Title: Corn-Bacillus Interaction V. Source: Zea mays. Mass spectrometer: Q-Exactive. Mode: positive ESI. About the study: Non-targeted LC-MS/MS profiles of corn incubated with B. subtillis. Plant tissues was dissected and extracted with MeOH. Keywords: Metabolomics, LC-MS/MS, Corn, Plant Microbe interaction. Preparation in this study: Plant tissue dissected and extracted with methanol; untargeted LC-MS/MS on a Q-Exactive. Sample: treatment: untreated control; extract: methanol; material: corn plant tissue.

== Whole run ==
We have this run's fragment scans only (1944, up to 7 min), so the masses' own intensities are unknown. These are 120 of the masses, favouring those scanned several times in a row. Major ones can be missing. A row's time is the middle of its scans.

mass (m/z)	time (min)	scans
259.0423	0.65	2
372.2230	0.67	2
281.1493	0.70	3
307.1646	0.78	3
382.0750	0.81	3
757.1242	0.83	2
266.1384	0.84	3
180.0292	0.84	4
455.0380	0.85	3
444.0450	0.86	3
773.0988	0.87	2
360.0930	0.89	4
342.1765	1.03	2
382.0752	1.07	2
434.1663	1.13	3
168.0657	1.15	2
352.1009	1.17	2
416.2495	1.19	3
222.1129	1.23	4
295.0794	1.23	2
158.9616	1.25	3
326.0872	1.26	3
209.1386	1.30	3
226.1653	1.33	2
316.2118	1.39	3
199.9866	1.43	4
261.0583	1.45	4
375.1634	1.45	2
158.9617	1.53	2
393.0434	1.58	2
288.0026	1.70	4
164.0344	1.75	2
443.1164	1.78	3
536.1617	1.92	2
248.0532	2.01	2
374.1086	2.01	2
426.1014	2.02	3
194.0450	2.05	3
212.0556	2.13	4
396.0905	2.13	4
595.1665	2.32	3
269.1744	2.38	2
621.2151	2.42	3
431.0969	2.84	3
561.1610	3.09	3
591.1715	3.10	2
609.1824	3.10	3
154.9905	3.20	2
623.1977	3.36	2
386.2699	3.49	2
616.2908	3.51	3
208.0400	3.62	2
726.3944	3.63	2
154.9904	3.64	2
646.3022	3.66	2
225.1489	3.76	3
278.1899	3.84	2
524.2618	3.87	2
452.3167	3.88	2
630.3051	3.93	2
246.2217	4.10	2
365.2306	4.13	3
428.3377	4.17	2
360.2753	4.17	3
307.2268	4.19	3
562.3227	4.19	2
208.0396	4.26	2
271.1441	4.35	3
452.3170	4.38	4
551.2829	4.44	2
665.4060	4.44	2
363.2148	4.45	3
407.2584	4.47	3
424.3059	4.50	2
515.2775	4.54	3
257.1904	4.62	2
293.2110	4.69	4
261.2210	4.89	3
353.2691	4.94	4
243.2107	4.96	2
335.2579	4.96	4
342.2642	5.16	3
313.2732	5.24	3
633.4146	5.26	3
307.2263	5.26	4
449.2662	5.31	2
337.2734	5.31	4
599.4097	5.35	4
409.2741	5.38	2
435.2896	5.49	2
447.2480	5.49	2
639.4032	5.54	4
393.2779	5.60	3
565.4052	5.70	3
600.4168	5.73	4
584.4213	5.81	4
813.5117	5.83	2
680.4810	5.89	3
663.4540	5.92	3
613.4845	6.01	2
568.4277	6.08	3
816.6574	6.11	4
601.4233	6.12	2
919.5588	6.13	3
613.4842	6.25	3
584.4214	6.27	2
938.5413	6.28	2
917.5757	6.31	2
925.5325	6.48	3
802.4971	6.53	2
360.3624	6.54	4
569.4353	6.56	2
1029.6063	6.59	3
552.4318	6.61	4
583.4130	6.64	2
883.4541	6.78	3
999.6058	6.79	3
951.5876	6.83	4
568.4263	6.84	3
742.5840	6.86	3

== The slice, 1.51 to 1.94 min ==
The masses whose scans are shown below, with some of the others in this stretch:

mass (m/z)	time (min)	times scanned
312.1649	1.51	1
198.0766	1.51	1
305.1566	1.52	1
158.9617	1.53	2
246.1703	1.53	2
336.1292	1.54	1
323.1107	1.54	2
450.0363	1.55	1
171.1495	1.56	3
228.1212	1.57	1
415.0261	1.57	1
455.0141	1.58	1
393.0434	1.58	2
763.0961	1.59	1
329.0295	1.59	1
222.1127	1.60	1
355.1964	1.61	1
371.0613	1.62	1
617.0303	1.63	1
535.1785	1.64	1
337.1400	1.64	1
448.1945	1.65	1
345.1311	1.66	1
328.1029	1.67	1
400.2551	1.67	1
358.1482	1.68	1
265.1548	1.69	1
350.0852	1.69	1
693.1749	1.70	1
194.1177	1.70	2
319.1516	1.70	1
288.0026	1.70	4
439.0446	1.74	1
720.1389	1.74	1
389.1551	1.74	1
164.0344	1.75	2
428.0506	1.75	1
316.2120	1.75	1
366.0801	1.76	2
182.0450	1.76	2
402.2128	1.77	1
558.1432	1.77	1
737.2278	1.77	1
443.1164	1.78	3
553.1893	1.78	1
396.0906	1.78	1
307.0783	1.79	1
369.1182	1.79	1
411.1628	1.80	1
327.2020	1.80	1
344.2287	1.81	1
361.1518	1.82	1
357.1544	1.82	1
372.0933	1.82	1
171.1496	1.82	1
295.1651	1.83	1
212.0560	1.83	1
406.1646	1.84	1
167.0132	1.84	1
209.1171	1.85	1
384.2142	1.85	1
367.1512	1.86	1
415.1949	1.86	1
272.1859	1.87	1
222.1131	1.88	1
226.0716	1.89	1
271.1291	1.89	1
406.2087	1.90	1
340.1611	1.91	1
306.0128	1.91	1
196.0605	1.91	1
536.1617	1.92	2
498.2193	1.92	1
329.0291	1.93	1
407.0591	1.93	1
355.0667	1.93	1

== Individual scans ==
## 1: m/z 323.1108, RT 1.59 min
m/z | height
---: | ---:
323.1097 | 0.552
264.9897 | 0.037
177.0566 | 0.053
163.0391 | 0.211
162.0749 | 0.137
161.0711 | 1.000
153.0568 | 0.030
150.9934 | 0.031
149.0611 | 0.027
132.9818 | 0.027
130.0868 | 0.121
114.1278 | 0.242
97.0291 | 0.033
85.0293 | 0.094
Best ion formula, uncertain: C14H20NaO7+. Another ion of the same compound would help confirm this. Much of the strong signal is not assigned to this ion.

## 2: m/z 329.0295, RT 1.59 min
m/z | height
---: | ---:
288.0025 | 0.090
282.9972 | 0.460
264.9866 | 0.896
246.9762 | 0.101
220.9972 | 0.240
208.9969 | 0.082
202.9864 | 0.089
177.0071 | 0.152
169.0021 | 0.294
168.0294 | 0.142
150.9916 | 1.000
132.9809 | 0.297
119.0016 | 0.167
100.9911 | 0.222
Probably not a sample metabolite as such: calcium adduct ion, CaC10H13N2O8+. Confidence 0.66.

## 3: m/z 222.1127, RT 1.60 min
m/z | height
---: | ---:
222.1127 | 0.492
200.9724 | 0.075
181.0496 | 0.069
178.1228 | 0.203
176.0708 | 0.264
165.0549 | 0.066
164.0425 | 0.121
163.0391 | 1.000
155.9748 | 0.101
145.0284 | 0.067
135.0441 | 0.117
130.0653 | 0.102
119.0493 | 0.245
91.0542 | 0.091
Likely formula C12H15NO3 ([M+H]+, ion C12H16NO3+). A better scan would help confirm this. Confidence 0.75.
Ranked candidates for C12H15NO3 [M+H]+: 3-(3,4-dihydroxyphenyl)-N-propylprop-2-enamide, CCCNC(=O)C=Cc1ccc(O)c(O)c1 0.19 | 3-(3,4-dihydroxyphenyl)-N-propan-2-ylprop-2-enamide, CC(C)NC(=O)C=Cc1ccc(O)c(O)c1 0.09 | not listed 0.72
Peak assignments: 91.0542 C7H7+ | 119.0493 C8H7O+ | 130.0653 C9H8N+ (loss of C3H8O3) | 135.0441 C8H7O2+ (loss of C4H9NO) | 145.0284 C9H5O2+ | 163.0391 C9H7O3+ (loss of C3H9N) | 165.0549 C9H9O3+ (loss of C3H7N) | 176.0708 C10H10NO2+ (loss of C2H6O) | 178.1228 C11H16NO+ (loss of CO2) | 222.1127 C12H16NO3+ (precursor)

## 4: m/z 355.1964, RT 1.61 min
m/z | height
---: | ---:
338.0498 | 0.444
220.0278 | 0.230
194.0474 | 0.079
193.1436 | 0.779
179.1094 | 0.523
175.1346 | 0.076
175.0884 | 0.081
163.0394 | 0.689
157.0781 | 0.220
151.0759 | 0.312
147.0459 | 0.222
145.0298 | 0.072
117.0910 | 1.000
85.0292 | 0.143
Likely formula C15H30O9 ([M+H]+, ion C15H31O9+). Confidence 0.95.
Peak assignments: 85.0292 C4H5O2+ | 117.0910 C6H13O2+ | 151.0759 C9H11O2+ | 163.0394 C9H7O3+ | 193.1436 C9H21O4+

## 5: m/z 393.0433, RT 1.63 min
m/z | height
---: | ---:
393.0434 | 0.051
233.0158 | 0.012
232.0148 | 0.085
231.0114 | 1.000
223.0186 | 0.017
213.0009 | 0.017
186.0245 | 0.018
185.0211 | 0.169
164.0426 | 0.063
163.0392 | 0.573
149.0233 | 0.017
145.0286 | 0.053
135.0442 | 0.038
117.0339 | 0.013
Tentatively 2-O-Caffeoylhydroxycitric acid, O=C(O)CC(O)(C(=O)O)C(OC(=O)C=Cc1ccc(O)c(O)c1)C(=O)O (C15H14O11, [M+Na]+). Confidence 0.59.
Ranked candidates for C15H14O11 [M+Na]+: 2-O-Caffeoylhydroxycitric acid, O=C(O)CC(O)(C(=O)O)C(OC(=O)C=Cc1ccc(O)c(O)c1)C(=O)O 0.59 | not listed 0.41
Peak assignments: 145.0286 C9H5O2+ | 163.0392 C9H7O3+ | 185.0211 C9H6NaO3+ | 231.0114 C6H8NaO8+ | 393.0434 C15H14NaO11+ (precursor)

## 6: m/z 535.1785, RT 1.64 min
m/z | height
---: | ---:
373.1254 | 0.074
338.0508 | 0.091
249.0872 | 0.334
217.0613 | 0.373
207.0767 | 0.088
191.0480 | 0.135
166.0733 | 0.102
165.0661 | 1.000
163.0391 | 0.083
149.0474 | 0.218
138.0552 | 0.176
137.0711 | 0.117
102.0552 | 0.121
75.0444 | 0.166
Small ions: 138.0552 C7H8NO2+, 137.0711 C7H9N2O+, 102.0552 C4H8NO2+, 75.0444 C3H7O2+. Tentative formulas, best first: C18H35N2O14S+ 0.15. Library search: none.

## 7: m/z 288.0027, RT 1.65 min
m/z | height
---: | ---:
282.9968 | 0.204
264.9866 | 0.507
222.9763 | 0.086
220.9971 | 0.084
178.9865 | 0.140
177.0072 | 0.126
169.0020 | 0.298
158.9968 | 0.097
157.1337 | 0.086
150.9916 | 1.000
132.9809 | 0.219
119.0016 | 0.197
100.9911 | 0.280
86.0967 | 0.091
Probably not a sample metabolite as such: calcium adduct ion, CaC9H9N2O5Na+. Confidence 0.73.

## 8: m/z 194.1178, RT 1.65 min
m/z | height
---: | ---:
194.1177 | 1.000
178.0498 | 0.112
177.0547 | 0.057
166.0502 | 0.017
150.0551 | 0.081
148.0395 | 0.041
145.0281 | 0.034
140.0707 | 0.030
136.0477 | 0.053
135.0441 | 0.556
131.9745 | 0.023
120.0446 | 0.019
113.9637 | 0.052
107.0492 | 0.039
Likely formula C11H15NO2 ([M+H]+, ion C11H16NO2+). Confidence 0.72.
Peak assignments: 107.0492 C7H7O+ (loss of C4H9NO) | 135.0441 C8H7O2+ (loss of C3H9N) | 140.0707 C7H10NO2+ (loss of C4H6) | 150.0551 C8H8NO2+ (loss of C3H8) | 194.1177 C11H16NO2+ (precursor)

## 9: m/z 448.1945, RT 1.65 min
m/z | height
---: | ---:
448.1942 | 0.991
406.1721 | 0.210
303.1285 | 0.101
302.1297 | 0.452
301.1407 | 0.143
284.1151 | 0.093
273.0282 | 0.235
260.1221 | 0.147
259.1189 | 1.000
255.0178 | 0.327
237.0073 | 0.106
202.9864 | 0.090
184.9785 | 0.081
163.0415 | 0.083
Best ion formula, uncertain: C19H26N7O6+. Confidence 0.56.
Peak assignments: 273.0282 C13H7NO6+• | 284.1151 C14H14N5O2+ | 406.1721 C18H24N5O6+ (loss of CH2N2) | 448.1942 C19H26N7O6+ (precursor)

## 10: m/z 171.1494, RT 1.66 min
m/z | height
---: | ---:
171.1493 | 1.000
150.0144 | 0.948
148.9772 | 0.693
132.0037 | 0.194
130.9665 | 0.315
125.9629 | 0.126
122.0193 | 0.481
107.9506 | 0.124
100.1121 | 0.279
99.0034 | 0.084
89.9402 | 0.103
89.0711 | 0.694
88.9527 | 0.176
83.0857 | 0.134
Best ion formula, uncertain: C9H19N2O+. The call may need more than this one scan. Much of the strong signal is not assigned to this ion.

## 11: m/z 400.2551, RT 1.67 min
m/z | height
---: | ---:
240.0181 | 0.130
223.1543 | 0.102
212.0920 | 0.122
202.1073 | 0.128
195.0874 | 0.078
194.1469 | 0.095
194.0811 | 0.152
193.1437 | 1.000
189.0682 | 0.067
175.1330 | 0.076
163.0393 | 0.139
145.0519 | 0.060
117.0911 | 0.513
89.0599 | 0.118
Best ion formula, uncertain: C17H38NO9+. Confidence 0.51.
Peak assignments: 89.0599 C4H9O2+ | 117.0911 C6H13O2+ | 163.0393 C9H7O3+ | 175.1330 C9H19O3+ | 193.1437 C9H21O4+ | 194.0811 C10H12NO3+ | 195.0874 C7H15O6+ | 202.1073 C9H16NO4+ | 212.0920 C10H14NO4+ | 223.1543 C10H23O5+

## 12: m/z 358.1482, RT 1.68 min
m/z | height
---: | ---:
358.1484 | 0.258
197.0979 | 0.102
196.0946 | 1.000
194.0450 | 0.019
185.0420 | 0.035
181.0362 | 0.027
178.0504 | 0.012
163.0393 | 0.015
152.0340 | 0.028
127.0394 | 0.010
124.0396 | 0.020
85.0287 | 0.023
Neutral losses: C6H10O5 to 196.0946. Tentative formulas, best first: C14H25NNaO8+ 0.08. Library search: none.

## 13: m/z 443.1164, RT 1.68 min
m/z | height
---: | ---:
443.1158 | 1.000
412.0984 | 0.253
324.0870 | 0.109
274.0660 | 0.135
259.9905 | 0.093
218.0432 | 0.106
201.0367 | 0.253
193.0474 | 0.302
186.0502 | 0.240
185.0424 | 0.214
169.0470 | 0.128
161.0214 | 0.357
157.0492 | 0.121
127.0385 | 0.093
Likely formula C17H24O12 ([M+Na]+, ion C17H24NaO12+). Confidence 0.80.
Peak assignments: 127.0385 C6H7O3+ | 157.0492 C7H9O4+ | 161.0214 C7H6NaO3+ | 169.0470 C6H10NaO4+ | 185.0424 C6H10NaO5+ | 193.0474 C8H10NaO4+ | 201.0367 C6H10NaO6+ | 218.0432 C8H10O7+• | 412.0984 C16H21NaO11+• | 443.1158 C17H24NaO12+ (precursor)

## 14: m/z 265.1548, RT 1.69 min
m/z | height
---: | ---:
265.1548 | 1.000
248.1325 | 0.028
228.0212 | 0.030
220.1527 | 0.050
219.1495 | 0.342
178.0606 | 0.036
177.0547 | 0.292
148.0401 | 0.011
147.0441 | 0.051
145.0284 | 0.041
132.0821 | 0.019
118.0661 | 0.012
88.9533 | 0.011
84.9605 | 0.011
[M+H]+ of C14H20N2O3, probably Feruloylputrescine, COc1cc(C=CC(=O)NCCCCN)ccc1O. Confidence 0.75. Likely class: Cinnamic acids and derivatives.
Ranked candidates for C14H20N2O3 [M+H]+: Feruloylputrescine, COc1cc(C=CC(=O)NCCCCN)ccc1O 0.75 | not listed 0.25
Peak assignments: 145.0284 C9H5O2+ | 147.0441 C9H7O2+ coumaroyl acylium | 177.0547 C10H9O3+ feruloyl acylium | 219.1495 C13H19N2O+ (loss of CH2O2) | 265.1548 C14H21N2O3+ (precursor)

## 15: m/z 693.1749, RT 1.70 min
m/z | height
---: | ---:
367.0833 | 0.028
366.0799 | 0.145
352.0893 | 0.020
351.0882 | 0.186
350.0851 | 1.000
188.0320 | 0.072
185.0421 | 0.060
No formula scored well. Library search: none.

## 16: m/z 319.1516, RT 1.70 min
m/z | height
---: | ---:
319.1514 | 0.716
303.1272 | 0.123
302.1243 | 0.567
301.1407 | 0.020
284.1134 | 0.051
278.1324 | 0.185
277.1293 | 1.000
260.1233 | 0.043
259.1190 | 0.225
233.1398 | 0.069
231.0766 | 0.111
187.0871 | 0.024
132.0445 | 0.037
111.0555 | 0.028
Best ion formula, uncertain: C14H19N6O3+. Confidence 0.77.
Peak assignments: 231.0766 C12H11N2O3+ (loss of C2H8N4) | 233.1398 C12H17N4O+ (loss of C2H2N2O2) | 259.1190 C13H15N4O2+ (loss of CH4N2O) | 277.1293 C13H17N4O3+ (loss of CH2N2) | 284.1134 C14H14N5O2+ (loss of H2O + NH3) | 302.1243 C14H16N5O3+ (loss of NH3) | 319.1514 C14H19N6O3+ (precursor)

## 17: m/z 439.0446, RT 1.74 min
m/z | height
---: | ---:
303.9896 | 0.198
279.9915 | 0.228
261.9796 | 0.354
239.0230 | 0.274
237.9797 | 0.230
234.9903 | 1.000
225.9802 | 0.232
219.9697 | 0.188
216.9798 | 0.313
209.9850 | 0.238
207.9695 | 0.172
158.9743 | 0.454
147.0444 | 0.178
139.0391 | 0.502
Likely inorganic or metal-containing ion. Confidence 0.80.

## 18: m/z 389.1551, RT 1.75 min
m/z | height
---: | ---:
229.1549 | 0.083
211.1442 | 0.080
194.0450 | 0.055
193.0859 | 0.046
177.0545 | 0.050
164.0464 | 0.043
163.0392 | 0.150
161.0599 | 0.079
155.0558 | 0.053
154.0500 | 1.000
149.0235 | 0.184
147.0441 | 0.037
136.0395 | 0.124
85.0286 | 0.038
Tentative formulas, best first: C16H25N2O9+ 0.65. Under C16H25N2O9+: assigned ions: 229.1549 C11H21N2O3+, 211.1442 C11H19N2O2+, 194.0450 C9H8NO4+, 193.0859 C11H13O3+, 177.0545 C10H9O3+, 163.0392 C9H7O3+, 161.0599 C10H9O2+, 154.0500 C7H8NO3+, 149.0235 C8H5O3+, 136.0395 C7H6NO2+. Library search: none.

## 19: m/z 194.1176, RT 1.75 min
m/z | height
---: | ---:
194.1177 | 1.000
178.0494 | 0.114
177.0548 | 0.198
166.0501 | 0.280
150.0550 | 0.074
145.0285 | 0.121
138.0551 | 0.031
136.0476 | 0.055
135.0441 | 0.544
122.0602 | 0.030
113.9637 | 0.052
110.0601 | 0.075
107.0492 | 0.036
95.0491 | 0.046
Likely formula C11H15NO2 ([M+H]+, ion C11H16NO2+).

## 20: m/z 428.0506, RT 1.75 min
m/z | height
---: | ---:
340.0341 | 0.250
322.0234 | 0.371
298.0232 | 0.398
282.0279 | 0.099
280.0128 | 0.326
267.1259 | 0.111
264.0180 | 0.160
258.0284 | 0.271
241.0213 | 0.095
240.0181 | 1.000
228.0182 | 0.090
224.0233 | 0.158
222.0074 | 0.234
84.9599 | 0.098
No formula scored well. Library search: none.

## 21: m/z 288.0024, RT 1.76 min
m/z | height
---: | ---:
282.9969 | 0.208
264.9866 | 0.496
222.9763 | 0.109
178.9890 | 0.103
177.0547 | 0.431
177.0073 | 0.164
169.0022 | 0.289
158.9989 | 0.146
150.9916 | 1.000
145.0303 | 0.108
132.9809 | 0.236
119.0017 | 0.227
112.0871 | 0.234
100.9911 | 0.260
Probably not a sample metabolite as such: calcium adduct ion, CaC9H9N2O5Na+. Confidence 0.73.

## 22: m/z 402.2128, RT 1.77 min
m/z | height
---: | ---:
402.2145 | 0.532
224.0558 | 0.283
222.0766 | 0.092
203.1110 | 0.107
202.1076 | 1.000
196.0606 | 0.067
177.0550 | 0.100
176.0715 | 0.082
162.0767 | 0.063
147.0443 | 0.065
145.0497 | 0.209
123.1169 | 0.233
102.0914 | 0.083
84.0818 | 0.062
Likely formula C19H31NO8 ([M+H]+, ion C19H32NO8+). Confidence 0.90. Likely class: Carboxylic acids and derivatives. A better scan would help confirm this.
Ranked candidates for C19H31NO8 [M+H]+: CC1(C)CC(OC(=O)CCC(=O)O)CC(C)(C)N1CCOC(=O)CCC(=O)O (in silico) 0.18 | not listed 0.82
Peak assignments: 84.0818 C5H10N+ | 102.0914 C5H12NO+ | 123.1169 C9H15+ | 145.0497 C6H9O4+ | 147.0443 C9H7O2+ | 162.0767 C6H12NO4+ | 176.0715 C10H10NO2+ | 177.0550 C10H9O3+ | 196.0606 C9H10NO4+ | 202.1076 C9H16NO4+ | 402.2145 C19H32NO8+ (precursor)

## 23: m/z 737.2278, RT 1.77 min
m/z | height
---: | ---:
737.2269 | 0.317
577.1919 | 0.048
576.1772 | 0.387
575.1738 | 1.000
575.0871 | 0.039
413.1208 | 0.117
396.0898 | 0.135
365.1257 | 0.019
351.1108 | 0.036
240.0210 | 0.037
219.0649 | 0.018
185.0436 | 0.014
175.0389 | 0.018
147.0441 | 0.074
Likely formula C32H42O18 ([M+Na]+, ion C32H42NaO18+). Confidence 0.79.
Peak assignments: 147.0441 C9H7O2+ | 413.1208 C20H22NaO8+ | 575.1738 C26H32NaO13+ | 737.2269 C32H42NaO18+ (precursor)

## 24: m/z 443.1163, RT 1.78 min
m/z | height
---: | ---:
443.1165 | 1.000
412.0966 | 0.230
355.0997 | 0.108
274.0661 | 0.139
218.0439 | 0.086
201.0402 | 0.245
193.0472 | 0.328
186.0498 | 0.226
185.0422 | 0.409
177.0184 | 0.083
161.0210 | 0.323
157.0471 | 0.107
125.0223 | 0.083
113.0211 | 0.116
Likely formula C17H24O12 ([M+Na]+, ion C17H24NaO12+). Confidence 0.81.
Peak assignments: 113.0211 C3H6NaO3+ | 157.0471 C5H10NaO4+ | 161.0210 C7H6NaO3+ | 177.0184 C9H5O4+ | 185.0422 C6H10NaO5+ | 193.0472 C8H10NaO4+ | 201.0402 C8H9O6+ | 355.0997 C14H20NaO9+ (loss of C3H4O3) | 412.0966 C16H21NaO11+• | 443.1165 C17H24NaO12+ (precursor)

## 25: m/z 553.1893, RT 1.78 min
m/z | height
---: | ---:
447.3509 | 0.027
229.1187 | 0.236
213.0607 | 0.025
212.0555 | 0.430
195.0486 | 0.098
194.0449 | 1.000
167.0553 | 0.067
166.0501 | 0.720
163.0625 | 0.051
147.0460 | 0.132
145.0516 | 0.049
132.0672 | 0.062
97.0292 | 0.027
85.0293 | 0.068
[M+NH4]+ of C21H29NO15; a weak lead is DIBOA dihexose, COc1ccc2c(c1)OC(OC1OC(CO)C(O)C(OC3OC(CO)C(O)C(O)C3O)C1O)C(=O)N2O or something close to it. Confidence 0.53. Likely class: Benzoxazines.
Ranked candidates for C21H29NO15 [M+NH4]+: DIBOA dihexose, COc1ccc2c(c1)OC(OC1OC(CO)C(O)C(OC3OC(CO)C(O)C(O)C3O)C1O)C(=O)N2O 0.26 | COc1ccc2c(c1)OC(OC1OC(CO)C(O)C(O)C1O)C(=O)N2OC1OC(CO)C(O)C(O)C1O 0.13 | COc1ccc2c(c1)OC(OC1OC(COC3OC(CO)C(O)C(O)C3O)C(O)C(O)C1O)C(=O)N2O (in silico) 0.05 | COc1ccc2c(c1)OC(OC1OC(CO)C(OC3OC(CO)C(O)C(O)C3O)C(O)C1O)C(=O)N2O (in silico) 0.03 | DIMBOA + O-Hex-Hex, COc1ccc2c(c1)OC(OC1OC(CO)C(O)C(O)C1OC1OC(CO)C(O)C(O)C1O)C(=O)N2O (in silico) 0.03 | not listed 0.50
Peak assignments: 85.0293 C4H5O2+ | 166.0501 C8H8NO3+ | 194.0449 C9H8NO4+ | 212.0555 C9H10NO5+ | 229.1187 C10H17N2O4+

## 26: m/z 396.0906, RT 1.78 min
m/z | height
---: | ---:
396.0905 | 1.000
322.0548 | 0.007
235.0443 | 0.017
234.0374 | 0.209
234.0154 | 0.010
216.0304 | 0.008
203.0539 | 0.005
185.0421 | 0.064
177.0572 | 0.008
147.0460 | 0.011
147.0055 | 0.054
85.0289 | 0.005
[M+Na]+ of C15H19NO10; a weak lead is DIMBOA + O-Hex, COc1ccc2c(c1)OC(OC1OC(CO)C(O)C(O)C1O)C(=O)N2O or something close to it. Confidence 0.52.
Peak assignments: 147.0055 C6H4NaO3+ | 185.0421 C6H10NaO5+ | 234.0374 C9H9NNaO5+ | 235.0443 C8H11O8+ | 396.0905 C15H19NNaO10+ (precursor)

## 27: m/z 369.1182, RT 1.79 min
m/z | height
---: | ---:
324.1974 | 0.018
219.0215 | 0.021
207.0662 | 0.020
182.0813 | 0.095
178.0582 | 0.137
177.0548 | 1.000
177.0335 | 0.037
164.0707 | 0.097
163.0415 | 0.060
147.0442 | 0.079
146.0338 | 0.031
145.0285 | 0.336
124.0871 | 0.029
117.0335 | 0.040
Tentatively 3-O-Feruloylquinic acid, COc1cc(C=CC(=O)OC2CC(O)(C(=O)O)CC(O)C2O)ccc1O (C17H20O9, [M+H]+). Confidence 0.67. Likely class: Organooxygen compounds.
Ranked candidates for C17H20O9 [M+H]+: 3-O-Feruloylquinic acid, COc1cc(C=CC(=O)OC2CC(O)(C(=O)O)CC(O)C2O)ccc1O 0.67 | COc1ccc(C=CC(=O)OC2CC(O)(C(=O)O)CC(O)C2O)cc1O 0.08 | 4-Feruloylquinic acid, COc1cc(C=CC(=O)OC2C(O)CC(O)(C(=O)O)CC2O)ccc1O 0.04 | not listed 0.21
Peak assignments: 145.0285 C9H5O2+ | 147.0442 C9H7O2+ | 177.0548 C10H9O3+

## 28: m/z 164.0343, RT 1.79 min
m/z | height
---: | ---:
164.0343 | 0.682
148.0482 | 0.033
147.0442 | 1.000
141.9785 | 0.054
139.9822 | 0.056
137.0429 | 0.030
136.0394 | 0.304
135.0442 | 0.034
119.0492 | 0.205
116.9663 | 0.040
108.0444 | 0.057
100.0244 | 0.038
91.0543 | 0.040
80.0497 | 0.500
Best ion formula, uncertain: C8H6NO3+.

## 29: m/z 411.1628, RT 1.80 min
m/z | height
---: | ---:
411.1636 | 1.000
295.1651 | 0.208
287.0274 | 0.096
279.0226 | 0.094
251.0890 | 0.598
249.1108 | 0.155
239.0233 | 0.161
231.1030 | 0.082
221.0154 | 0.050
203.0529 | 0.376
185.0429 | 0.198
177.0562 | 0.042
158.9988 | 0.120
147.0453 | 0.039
Likely formula C18H28O9 ([M+Na]+, ion C18H28NaO9+). Confidence 0.96.
Ranked candidates for C18H28O9 [M+Na]+: CC=CC(CC1C(=O)CCC1CC(=O)O)OC1OC(CO)C(O)C(O)C1O 0.08 | beta-Glucopyranosyl-11-hydroxyjasmonic acid, CC(C=CCC1C(=O)CCC1CC(=O)O)OC1OC(CO)C(O)C(O)C1O 0.04 | not listed 0.88
Peak assignments: 185.0429 C6H10NaO5+ | 203.0529 C6H12NaO6+ | 249.1108 C12H18NaO4+ | 251.0890 C11H16NaO5+ | 411.1636 C18H28NaO9+ (precursor)

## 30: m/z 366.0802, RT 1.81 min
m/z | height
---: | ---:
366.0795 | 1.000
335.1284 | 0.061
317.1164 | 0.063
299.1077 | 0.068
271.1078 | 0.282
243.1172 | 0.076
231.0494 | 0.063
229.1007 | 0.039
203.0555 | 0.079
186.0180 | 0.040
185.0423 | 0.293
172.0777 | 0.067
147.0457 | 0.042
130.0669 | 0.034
Probably not a sample metabolite as such: calcium adduct ion, CaC16H22O5S+. Confidence 0.51.

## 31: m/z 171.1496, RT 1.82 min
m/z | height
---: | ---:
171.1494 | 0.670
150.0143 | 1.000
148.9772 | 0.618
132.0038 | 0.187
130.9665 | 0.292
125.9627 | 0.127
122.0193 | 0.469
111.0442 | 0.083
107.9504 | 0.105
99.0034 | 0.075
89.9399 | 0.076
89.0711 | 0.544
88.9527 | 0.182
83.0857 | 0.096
Best ion formula, uncertain: C9H19N2O+. The call may need more than this one scan. Much of the strong signal is not assigned to this ion.

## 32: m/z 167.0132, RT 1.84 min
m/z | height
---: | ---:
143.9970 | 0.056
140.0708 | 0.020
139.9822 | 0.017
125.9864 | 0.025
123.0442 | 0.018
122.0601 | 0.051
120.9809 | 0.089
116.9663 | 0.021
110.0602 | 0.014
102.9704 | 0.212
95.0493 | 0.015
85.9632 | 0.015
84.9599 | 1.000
Likely inorganic or metal-containing ion. Confidence 0.80.

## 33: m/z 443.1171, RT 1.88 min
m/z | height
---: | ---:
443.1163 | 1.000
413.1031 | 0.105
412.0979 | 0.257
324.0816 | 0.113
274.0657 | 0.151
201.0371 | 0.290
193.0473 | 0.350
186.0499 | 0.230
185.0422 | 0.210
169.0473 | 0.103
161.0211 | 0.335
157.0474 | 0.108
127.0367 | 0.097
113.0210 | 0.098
Likely formula C17H24O12 ([M+Na]+, ion C17H24NaO12+). Confidence 0.81.
Peak assignments: 113.0210 C3H6NaO3+ | 127.0367 C4H8NaO3+ | 157.0474 C5H10NaO4+ | 161.0211 C7H6NaO3+ | 169.0473 C6H10NaO4+ | 185.0422 C6H10NaO5+ | 193.0473 C8H10NaO4+ | 201.0371 C6H10NaO6+ | 324.0816 C13H17NaO8+• | 412.0979 C16H21NaO11+• | 443.1163 C17H24NaO12+ (precursor)

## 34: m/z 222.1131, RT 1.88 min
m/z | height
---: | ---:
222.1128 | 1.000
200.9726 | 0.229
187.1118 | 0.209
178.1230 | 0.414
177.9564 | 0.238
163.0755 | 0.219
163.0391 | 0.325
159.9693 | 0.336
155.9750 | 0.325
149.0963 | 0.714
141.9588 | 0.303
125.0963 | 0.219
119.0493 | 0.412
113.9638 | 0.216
Likely formula C12H15NO3 ([M+H]+, ion C12H16NO3+).

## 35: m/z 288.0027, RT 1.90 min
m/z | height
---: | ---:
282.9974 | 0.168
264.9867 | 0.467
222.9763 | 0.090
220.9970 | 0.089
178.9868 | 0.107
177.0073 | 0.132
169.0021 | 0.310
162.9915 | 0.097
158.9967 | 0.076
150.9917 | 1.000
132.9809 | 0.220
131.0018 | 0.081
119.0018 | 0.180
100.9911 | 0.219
Probably not a sample metabolite as such: calcium adduct ion, CaC9H9N2O5Na+. Confidence 0.73.

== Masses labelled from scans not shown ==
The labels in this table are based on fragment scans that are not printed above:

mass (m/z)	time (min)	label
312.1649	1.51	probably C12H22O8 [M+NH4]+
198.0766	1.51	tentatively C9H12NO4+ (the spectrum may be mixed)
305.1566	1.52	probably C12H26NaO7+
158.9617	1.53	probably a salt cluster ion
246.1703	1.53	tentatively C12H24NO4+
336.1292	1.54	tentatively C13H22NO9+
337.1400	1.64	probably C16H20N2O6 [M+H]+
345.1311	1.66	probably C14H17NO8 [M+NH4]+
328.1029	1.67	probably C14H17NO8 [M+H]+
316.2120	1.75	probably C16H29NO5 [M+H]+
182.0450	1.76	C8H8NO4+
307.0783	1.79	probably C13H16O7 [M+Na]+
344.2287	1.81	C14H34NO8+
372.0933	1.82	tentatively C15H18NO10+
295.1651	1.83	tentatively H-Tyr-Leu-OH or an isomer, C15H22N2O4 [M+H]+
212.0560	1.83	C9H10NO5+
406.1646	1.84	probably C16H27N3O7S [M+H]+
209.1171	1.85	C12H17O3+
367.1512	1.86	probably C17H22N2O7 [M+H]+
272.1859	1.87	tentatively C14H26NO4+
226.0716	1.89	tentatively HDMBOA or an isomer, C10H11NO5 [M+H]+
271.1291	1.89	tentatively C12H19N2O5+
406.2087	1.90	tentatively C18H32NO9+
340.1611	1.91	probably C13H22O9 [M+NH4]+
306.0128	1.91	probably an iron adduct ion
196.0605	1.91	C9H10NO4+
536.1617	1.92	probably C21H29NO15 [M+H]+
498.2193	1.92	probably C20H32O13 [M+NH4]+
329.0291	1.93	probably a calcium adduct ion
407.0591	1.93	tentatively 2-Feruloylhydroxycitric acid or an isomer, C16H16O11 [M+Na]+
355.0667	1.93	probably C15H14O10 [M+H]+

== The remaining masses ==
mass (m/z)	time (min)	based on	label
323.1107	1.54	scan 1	tentatively C14H20NaO7+ (the spectrum may be mixed)
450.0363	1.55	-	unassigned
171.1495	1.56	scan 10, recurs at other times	tentatively C9H19N2O+ (the spectrum may be mixed) (perhaps background, or a peak's tail)
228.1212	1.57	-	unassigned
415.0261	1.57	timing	probably [M+2Na-H]+ of the molecule that gives 393.0434 (tentatively 2-O-Caffeoylhydroxycitric acid)
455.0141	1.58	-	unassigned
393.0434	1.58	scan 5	tentatively 2-O-Caffeoylhydroxycitric acid, C15H14O11 [M+Na]+
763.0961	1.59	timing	probably [2M+Na]+ of the molecule that gives 393.0434 (tentatively 2-O-Caffeoylhydroxycitric acid)
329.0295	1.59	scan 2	probably a calcium adduct ion
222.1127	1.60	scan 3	probably C12H15NO3 [M+H]+
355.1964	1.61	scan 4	probably C15H30O9 [M+H]+
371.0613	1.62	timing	probably [M+H]+ of the molecule that gives 393.0434 (tentatively 2-O-Caffeoylhydroxycitric acid)
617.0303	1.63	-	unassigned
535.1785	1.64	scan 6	unassigned
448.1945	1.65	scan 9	tentatively C19H26N7O6+
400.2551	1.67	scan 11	tentatively C17H38NO9+
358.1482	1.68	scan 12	unassigned
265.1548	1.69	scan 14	likely Feruloylputrescine, C14H20N2O3 [M+H]+
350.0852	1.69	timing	probably [M+Na]+ of the molecule that gives 328.1029 (C14H17NO8)
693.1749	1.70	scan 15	unassigned
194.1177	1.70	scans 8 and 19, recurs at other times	probably C11H15NO2 [M+H]+ (perhaps background, or a peak's tail)
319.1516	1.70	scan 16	tentatively C14H19N6O3+
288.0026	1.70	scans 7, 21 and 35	probably a calcium adduct ion
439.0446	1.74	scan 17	probably an inorganic or metal-containing ion
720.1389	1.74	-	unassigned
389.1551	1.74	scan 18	unassigned
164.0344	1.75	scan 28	tentatively C8H6NO3+
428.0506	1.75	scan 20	unassigned
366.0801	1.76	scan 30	probably a calcium adduct ion
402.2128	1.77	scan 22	probably C19H31NO8 [M+H]+
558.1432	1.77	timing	probably [M+Na]+ of the molecule that gives 553.1893 (tentatively DIBOA dihexose or an isomer)
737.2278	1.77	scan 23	probably C32H42O18 [M+Na]+
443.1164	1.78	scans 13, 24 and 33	probably C17H24O12 [M+Na]+
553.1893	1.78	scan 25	tentatively DIBOA dihexose or an isomer, C21H29NO15 [M+NH4]+
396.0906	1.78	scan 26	tentatively DIMBOA + O-Hex or an isomer, C15H19NO10 [M+Na]+
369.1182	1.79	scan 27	tentatively 3-O-Feruloylquinic acid, C17H20O9 [M+H]+
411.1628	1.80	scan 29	probably C18H28O9 [M+Na]+
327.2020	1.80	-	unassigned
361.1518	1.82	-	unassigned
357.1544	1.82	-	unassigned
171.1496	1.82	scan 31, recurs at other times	tentatively C9H19N2O+ (the spectrum may be mixed) (perhaps background, or a peak's tail)
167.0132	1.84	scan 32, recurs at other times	probably an inorganic or metal-containing ion (perhaps background, or a peak's tail)
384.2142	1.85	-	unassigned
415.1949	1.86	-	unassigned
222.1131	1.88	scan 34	probably C12H15NO3 [M+H]+

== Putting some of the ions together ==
- At 1.58 min, 4 masses probably come from one molecule, tentatively 2-O-Caffeoylhydroxycitric acid (C15H14O11): 393.0434 [M+Na]+, 371.0613 [M+H]+, 415.0261 [M+2Na-H]+ and 763.0961 [2M+Na]+.
- At 1.67 min, 2 masses probably come from one molecule, C14H17NO8: 328.1029 [M+H]+ and 350.0852 [M+Na]+.
- At 1.78 min, 2 masses probably come from one molecule, tentatively DIBOA dihexose or an isomer (C21H29NO15): 553.1893 [M+NH4]+ and 558.1432 [M+Na]+.